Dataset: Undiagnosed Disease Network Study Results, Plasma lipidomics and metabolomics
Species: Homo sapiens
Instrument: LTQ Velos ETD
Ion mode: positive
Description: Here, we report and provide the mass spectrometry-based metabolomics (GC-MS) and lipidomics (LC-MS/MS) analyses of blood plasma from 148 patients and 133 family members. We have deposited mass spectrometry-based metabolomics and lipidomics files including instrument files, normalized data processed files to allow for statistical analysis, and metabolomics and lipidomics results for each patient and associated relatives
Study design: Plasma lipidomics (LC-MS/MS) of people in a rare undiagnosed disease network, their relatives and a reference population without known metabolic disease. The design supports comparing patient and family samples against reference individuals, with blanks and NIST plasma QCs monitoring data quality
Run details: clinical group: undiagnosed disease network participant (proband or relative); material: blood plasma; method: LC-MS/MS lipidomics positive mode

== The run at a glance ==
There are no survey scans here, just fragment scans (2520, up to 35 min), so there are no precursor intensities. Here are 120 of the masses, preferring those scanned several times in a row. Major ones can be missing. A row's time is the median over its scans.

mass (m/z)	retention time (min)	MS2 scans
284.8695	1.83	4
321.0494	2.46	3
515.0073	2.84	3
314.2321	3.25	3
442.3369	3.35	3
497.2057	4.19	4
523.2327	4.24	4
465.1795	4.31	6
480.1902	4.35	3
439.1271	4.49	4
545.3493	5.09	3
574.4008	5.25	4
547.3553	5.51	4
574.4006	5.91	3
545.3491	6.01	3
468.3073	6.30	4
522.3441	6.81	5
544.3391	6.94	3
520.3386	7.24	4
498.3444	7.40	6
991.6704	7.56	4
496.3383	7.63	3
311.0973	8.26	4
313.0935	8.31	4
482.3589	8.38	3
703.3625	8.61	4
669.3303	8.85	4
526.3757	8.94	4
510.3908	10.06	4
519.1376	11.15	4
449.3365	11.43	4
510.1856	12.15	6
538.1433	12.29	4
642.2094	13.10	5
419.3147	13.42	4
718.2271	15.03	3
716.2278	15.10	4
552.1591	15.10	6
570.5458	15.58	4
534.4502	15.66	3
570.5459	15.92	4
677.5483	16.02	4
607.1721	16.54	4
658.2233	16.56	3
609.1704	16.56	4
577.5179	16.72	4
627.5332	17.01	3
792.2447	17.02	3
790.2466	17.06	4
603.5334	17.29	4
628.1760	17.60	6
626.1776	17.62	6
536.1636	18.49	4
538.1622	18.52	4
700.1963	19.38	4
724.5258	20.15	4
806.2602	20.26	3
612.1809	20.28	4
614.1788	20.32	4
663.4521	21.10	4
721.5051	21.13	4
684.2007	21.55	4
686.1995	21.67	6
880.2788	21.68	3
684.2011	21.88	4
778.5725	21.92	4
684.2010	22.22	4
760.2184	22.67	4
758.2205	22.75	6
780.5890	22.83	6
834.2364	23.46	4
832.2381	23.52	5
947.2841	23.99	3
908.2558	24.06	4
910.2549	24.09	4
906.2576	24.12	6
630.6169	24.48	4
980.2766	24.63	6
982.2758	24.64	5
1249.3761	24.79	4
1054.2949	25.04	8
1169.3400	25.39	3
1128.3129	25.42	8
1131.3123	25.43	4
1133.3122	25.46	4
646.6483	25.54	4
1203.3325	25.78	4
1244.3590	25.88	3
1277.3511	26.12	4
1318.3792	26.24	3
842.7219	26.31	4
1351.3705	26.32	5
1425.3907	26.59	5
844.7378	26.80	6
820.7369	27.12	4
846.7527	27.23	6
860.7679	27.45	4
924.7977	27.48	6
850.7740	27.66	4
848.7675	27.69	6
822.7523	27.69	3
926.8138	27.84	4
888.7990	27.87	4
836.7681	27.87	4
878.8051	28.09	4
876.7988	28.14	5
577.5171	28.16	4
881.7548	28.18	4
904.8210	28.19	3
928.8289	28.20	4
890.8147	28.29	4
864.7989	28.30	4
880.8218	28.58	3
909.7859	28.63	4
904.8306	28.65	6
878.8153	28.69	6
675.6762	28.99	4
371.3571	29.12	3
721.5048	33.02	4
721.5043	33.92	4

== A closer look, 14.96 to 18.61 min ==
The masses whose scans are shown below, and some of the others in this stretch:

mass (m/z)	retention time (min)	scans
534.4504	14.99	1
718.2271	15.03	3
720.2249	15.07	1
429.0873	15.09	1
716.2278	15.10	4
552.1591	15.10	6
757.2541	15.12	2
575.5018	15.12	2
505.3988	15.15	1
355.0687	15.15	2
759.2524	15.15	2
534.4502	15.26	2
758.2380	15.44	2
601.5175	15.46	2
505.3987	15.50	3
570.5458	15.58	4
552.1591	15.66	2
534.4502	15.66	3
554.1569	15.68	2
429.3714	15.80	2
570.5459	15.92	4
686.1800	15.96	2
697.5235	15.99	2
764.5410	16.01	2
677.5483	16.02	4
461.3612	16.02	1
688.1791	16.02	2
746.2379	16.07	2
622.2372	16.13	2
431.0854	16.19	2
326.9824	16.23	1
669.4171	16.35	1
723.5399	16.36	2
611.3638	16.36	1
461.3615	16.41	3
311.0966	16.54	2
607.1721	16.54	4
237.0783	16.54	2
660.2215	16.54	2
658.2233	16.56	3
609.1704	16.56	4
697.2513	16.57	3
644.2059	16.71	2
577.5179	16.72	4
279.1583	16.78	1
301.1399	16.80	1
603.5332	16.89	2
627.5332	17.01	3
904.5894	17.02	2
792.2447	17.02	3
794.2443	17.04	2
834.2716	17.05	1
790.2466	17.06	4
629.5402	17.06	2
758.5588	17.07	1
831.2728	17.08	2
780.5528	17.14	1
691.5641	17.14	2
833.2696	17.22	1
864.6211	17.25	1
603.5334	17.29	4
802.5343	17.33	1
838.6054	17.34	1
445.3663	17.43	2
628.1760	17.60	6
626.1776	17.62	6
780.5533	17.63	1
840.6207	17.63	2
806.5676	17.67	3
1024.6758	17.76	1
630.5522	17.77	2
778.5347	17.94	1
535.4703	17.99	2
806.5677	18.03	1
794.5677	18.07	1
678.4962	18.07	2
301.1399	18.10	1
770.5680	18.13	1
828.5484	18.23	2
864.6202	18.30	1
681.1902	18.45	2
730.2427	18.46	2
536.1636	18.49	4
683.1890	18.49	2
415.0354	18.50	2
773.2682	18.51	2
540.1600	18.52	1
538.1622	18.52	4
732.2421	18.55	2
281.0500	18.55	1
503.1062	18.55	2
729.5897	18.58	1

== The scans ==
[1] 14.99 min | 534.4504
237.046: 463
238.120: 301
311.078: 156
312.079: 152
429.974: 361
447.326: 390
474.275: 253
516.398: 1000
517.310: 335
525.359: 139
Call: Ion formula probably C33H60NO4+. Much of the strong signal is not assigned to this ion.

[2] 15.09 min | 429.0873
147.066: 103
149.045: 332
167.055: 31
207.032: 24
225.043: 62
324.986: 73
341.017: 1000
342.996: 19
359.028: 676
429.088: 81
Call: Reads as siloxane background ion. Confidence 0.95.

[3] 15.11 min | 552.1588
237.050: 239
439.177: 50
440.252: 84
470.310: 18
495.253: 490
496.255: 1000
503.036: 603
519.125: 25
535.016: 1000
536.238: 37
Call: Reads as siloxane background ion. A better scan would help confirm this. Confidence 0.93.

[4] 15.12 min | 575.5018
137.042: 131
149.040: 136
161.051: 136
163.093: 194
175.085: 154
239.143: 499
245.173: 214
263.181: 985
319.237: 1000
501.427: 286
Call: The ion is C37H67O4+. A better scan would help confirm this.

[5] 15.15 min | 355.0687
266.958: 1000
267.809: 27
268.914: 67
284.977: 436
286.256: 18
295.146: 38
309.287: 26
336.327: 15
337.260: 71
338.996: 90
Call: Reads as siloxane background ion. A better scan would help confirm this. Confidence 0.93.

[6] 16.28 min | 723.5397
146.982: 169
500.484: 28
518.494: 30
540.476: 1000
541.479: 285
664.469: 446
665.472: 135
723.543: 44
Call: Neutral losses: C3H9N to 664.469. A weak lead: SM 34:2;O2, C39H77N2O6P, [M+Na]+. Confidence 0.53.

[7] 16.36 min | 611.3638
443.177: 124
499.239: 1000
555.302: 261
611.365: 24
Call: Neutral losses: C4H8 to 555.302. Ion formula probably C40H52O3P+. Confidence 0.66. Likely class: Benzene and substituted derivatives.
Chance of each structure for C40H51O3P [M+H]+:
  CC(C)(C)c1ccc(OP(Oc2ccc(-c3ccccc3)cc2)Oc2ccc(C(C)(C)C)cc2C(C)(C)C)c(C(C)(C)C)c1 (in silico) 10%
  not listed 90%

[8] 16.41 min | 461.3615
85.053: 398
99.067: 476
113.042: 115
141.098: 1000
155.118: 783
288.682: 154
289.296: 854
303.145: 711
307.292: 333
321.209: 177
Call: Ion formula probably C29H49O4+. A better scan would help confirm this. Much of the strong signal is not assigned to this ion.

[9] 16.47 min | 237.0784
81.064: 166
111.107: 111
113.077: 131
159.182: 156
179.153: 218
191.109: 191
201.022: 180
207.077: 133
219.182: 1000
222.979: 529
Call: Ion formula probably C12H14ClN2O+. A better scan would help confirm this. Much of the strong signal is not assigned to this ion.

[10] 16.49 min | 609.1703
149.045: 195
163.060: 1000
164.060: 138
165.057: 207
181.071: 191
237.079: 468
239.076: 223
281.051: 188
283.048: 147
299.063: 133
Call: Low-mass fragments fit 163.060 C6H11O5+, 149.045 C5H9O5+. Possible markers: 163.060 (hexose oxonium). No confident formula. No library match.

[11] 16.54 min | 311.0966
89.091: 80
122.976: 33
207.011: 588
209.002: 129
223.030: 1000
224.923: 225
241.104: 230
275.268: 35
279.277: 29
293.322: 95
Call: Reads as siloxane background ion. A better scan would help confirm this. Confidence 0.93.

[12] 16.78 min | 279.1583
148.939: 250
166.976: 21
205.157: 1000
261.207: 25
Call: The ion is C16H23O4+. A better scan would help confirm this.

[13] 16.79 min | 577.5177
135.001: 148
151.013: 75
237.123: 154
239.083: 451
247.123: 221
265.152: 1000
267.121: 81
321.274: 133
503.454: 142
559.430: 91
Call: Ion formula probably C37H69O4+. A better scan would help confirm this. Much of the strong signal is not assigned to this ion.

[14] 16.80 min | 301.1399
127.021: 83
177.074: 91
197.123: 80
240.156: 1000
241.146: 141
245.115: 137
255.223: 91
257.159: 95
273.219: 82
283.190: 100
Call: The ion is C16H22NaO4+. This ion alone may not settle the call.

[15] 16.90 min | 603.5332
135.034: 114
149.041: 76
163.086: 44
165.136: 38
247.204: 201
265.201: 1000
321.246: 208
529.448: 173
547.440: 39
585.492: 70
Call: Ion formula probably C39H71O4+. Much of the strong signal is not assigned to this ion.

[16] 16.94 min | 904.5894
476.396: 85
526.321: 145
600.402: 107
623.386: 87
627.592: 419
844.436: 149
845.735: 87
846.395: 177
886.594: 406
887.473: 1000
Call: Ion formula probably C47H87NO13P+. Much of the strong signal is not assigned to this ion.

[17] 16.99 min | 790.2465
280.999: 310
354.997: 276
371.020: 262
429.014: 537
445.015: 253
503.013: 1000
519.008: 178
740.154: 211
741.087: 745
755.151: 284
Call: Reads as siloxane background ion. A better scan would help confirm this. Confidence 0.93.

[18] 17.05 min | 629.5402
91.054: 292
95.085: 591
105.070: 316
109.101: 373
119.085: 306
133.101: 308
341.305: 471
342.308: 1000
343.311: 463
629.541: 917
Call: Ion formula probably C41H71O4+. Confidence 0.82. Likely class: Glycerolipids. The selected precursor is its M+2 isotope peak.

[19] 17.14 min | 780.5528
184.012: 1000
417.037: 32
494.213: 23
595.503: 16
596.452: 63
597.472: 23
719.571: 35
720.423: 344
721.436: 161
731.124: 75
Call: Ion formula probably C44H79NO8P+. Confidence 0.82.

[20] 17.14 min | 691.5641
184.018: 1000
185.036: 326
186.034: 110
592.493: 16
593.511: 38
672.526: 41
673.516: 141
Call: Reads as inorganic or metal-containing ion. A better scan would help confirm this. Confidence 0.66.

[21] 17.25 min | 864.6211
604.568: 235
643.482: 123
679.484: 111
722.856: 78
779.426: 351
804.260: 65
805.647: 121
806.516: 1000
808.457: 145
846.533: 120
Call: Ion formula probably C46H90NO11S+. A better scan would help confirm this. Much of the strong signal is not assigned to this ion.

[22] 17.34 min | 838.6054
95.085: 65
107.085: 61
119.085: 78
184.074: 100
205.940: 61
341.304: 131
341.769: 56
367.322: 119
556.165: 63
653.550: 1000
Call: Low-mass fragments fit 119.085 C9H11+, 95.085 C7H11+. No confident formula. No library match.

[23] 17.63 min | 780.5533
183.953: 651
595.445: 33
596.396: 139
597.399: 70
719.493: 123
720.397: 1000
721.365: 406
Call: Ion formula probably C44H79NO8P+. A better scan would help confirm this. Much of the strong signal is not assigned to this ion.

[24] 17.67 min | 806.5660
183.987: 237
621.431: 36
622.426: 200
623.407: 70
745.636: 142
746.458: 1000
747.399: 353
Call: Ion formula probably C46H81NO8P+. Much of the strong signal is not assigned to this ion.

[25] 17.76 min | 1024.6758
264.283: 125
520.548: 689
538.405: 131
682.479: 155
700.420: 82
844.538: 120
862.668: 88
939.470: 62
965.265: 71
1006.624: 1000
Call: Ion formula probably C52H98NO18+. A better scan would help confirm this. Much of the strong signal is not assigned to this ion.

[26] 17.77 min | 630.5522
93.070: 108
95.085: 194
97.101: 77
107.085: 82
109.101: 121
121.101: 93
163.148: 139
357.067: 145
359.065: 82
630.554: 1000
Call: Ion formula probably C41H73O4+. The selected precursor is its M+1 isotope peak. Confidence 0.63.

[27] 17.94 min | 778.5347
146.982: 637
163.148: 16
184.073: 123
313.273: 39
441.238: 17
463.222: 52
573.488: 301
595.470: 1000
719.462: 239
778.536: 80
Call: Neutral losses: C3H9N to 719.462. Ion formula probably C42H78NNaO8P+. Confidence 0.51. Likely class: Glycerophospholipids.

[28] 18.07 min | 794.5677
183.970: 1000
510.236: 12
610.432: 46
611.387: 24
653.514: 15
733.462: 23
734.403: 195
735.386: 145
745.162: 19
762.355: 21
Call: Ion formula probably C45H81NO8P+. Much of the strong signal is not assigned to this ion.

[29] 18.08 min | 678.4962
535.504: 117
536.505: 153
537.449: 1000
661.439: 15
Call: Ion formula probably C36H71NO8P+. The selected precursor is its M+2 isotope peak.

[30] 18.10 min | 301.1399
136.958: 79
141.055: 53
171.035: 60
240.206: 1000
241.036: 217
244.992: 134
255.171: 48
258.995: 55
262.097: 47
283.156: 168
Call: The ion is C16H22NaO4+. This ion alone may not settle the call.

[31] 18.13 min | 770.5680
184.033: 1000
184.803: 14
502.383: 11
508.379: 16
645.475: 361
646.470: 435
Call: Ion formula probably C43H81NO8P+. A better scan would help confirm this.

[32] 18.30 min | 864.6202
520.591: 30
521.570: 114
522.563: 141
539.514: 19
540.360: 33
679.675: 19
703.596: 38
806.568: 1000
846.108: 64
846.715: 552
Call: Ion formula probably C46H88NO13+. The selected precursor is its M+2 isotope peak.

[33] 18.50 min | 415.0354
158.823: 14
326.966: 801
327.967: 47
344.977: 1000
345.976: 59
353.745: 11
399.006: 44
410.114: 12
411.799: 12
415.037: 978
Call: Reads as inorganic or metal-containing ion. Confidence 0.80.

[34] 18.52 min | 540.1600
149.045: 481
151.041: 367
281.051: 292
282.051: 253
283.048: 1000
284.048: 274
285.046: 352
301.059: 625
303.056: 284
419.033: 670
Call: Low-mass fragments fit 149.045 C5H9O5+. No confident formula. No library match.

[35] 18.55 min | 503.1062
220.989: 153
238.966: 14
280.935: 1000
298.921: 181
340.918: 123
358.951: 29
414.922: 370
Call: Reads as inorganic or metal-containing ion. Confidence 0.65.

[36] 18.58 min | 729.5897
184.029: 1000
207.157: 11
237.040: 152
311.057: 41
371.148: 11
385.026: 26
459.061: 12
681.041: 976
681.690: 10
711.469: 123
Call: Ion formula probably C41H82N2O6P+. A better scan would help confirm this.

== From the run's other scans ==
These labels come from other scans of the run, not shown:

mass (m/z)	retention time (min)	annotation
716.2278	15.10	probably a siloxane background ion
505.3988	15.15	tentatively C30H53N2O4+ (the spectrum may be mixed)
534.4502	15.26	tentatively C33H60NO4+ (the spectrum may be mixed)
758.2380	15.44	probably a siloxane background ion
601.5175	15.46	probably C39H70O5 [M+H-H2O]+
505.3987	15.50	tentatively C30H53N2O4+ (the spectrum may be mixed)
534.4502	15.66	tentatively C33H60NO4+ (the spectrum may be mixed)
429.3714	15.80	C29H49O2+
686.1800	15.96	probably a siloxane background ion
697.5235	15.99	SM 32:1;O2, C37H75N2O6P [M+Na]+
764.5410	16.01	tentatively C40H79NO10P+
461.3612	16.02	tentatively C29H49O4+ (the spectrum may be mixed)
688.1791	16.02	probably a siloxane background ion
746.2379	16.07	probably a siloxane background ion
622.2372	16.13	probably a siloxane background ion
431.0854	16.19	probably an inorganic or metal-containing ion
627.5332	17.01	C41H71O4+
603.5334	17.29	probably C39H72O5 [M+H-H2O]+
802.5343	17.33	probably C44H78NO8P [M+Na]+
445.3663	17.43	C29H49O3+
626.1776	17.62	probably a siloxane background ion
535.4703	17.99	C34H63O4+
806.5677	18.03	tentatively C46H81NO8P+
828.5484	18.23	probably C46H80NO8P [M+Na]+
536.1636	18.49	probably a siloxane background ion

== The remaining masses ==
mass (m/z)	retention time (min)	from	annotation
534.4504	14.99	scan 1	tentatively C33H60NO4+ (the spectrum may be mixed)
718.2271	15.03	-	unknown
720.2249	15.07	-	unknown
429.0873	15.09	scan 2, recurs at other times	probably a siloxane background ion (perhaps background, or a peak's tail)
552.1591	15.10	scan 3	probably a siloxane background ion
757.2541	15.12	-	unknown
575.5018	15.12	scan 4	probably C37H67O4+
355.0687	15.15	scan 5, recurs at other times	probably a siloxane background ion (perhaps background, or a peak's tail)
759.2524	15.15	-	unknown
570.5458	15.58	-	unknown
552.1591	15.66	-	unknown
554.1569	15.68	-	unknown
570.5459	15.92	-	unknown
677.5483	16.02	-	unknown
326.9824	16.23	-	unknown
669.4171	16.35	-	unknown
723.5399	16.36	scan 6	tentatively SM 34:2;O2, C39H77N2O6P [M+Na]+
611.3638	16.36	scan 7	tentatively C40H52O3P+
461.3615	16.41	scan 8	tentatively C29H49O4+ (the spectrum may be mixed)
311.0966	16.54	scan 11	probably a siloxane background ion
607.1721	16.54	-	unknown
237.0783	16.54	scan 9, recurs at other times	tentatively C12H14ClN2O+ (the spectrum may be mixed) (perhaps background, or a peak's tail)
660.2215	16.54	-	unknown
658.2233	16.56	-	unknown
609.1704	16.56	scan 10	unknown
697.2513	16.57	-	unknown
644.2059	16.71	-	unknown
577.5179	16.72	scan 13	tentatively C37H69O4+ (the spectrum may be mixed)
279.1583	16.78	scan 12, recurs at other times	probably C16H23O4+ (perhaps background, or a peak's tail)
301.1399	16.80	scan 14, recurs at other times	probably C16H22NaO4+ (perhaps background, or a peak's tail)
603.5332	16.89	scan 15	tentatively C39H71O4+ (the spectrum may be mixed)
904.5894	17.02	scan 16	tentatively C47H87NO13P+ (the spectrum may be mixed)
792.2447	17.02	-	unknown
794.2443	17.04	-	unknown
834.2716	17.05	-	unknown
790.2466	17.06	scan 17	probably a siloxane background ion
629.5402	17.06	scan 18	perhaps an isotope peak of C41H71O4+
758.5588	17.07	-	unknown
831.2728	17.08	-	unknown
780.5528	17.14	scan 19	tentatively C44H79NO8P+
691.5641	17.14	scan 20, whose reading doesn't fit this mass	unknown
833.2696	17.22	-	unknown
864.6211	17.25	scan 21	tentatively C46H90NO11S+ (the spectrum may be mixed)
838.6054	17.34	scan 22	unknown
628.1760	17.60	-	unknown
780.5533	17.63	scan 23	tentatively C44H79NO8P+ (the spectrum may be mixed)
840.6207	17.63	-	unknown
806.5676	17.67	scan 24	tentatively C46H81NO8P+ (the spectrum may be mixed)
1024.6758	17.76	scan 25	tentatively C52H98NO18+ (the spectrum may be mixed)
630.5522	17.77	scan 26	perhaps an isotope peak of C41H73O4+
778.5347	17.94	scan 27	tentatively C42H78NNaO8P+
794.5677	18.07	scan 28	tentatively C45H81NO8P+ (the spectrum may be mixed)
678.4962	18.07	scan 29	perhaps an isotope peak of C36H71NO8P+
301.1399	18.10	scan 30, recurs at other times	probably C16H22NaO4+ (perhaps background, or a peak's tail)
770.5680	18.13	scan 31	tentatively C43H81NO8P+
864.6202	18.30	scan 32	perhaps an isotope peak of C46H88NO13+
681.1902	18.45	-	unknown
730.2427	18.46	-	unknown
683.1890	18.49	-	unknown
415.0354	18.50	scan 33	probably an inorganic or metal-containing ion
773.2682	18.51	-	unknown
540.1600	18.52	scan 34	unknown
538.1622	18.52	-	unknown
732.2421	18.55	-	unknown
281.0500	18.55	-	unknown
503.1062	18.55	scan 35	probably an inorganic or metal-containing ion
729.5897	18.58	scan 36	tentatively C41H82N2O6P+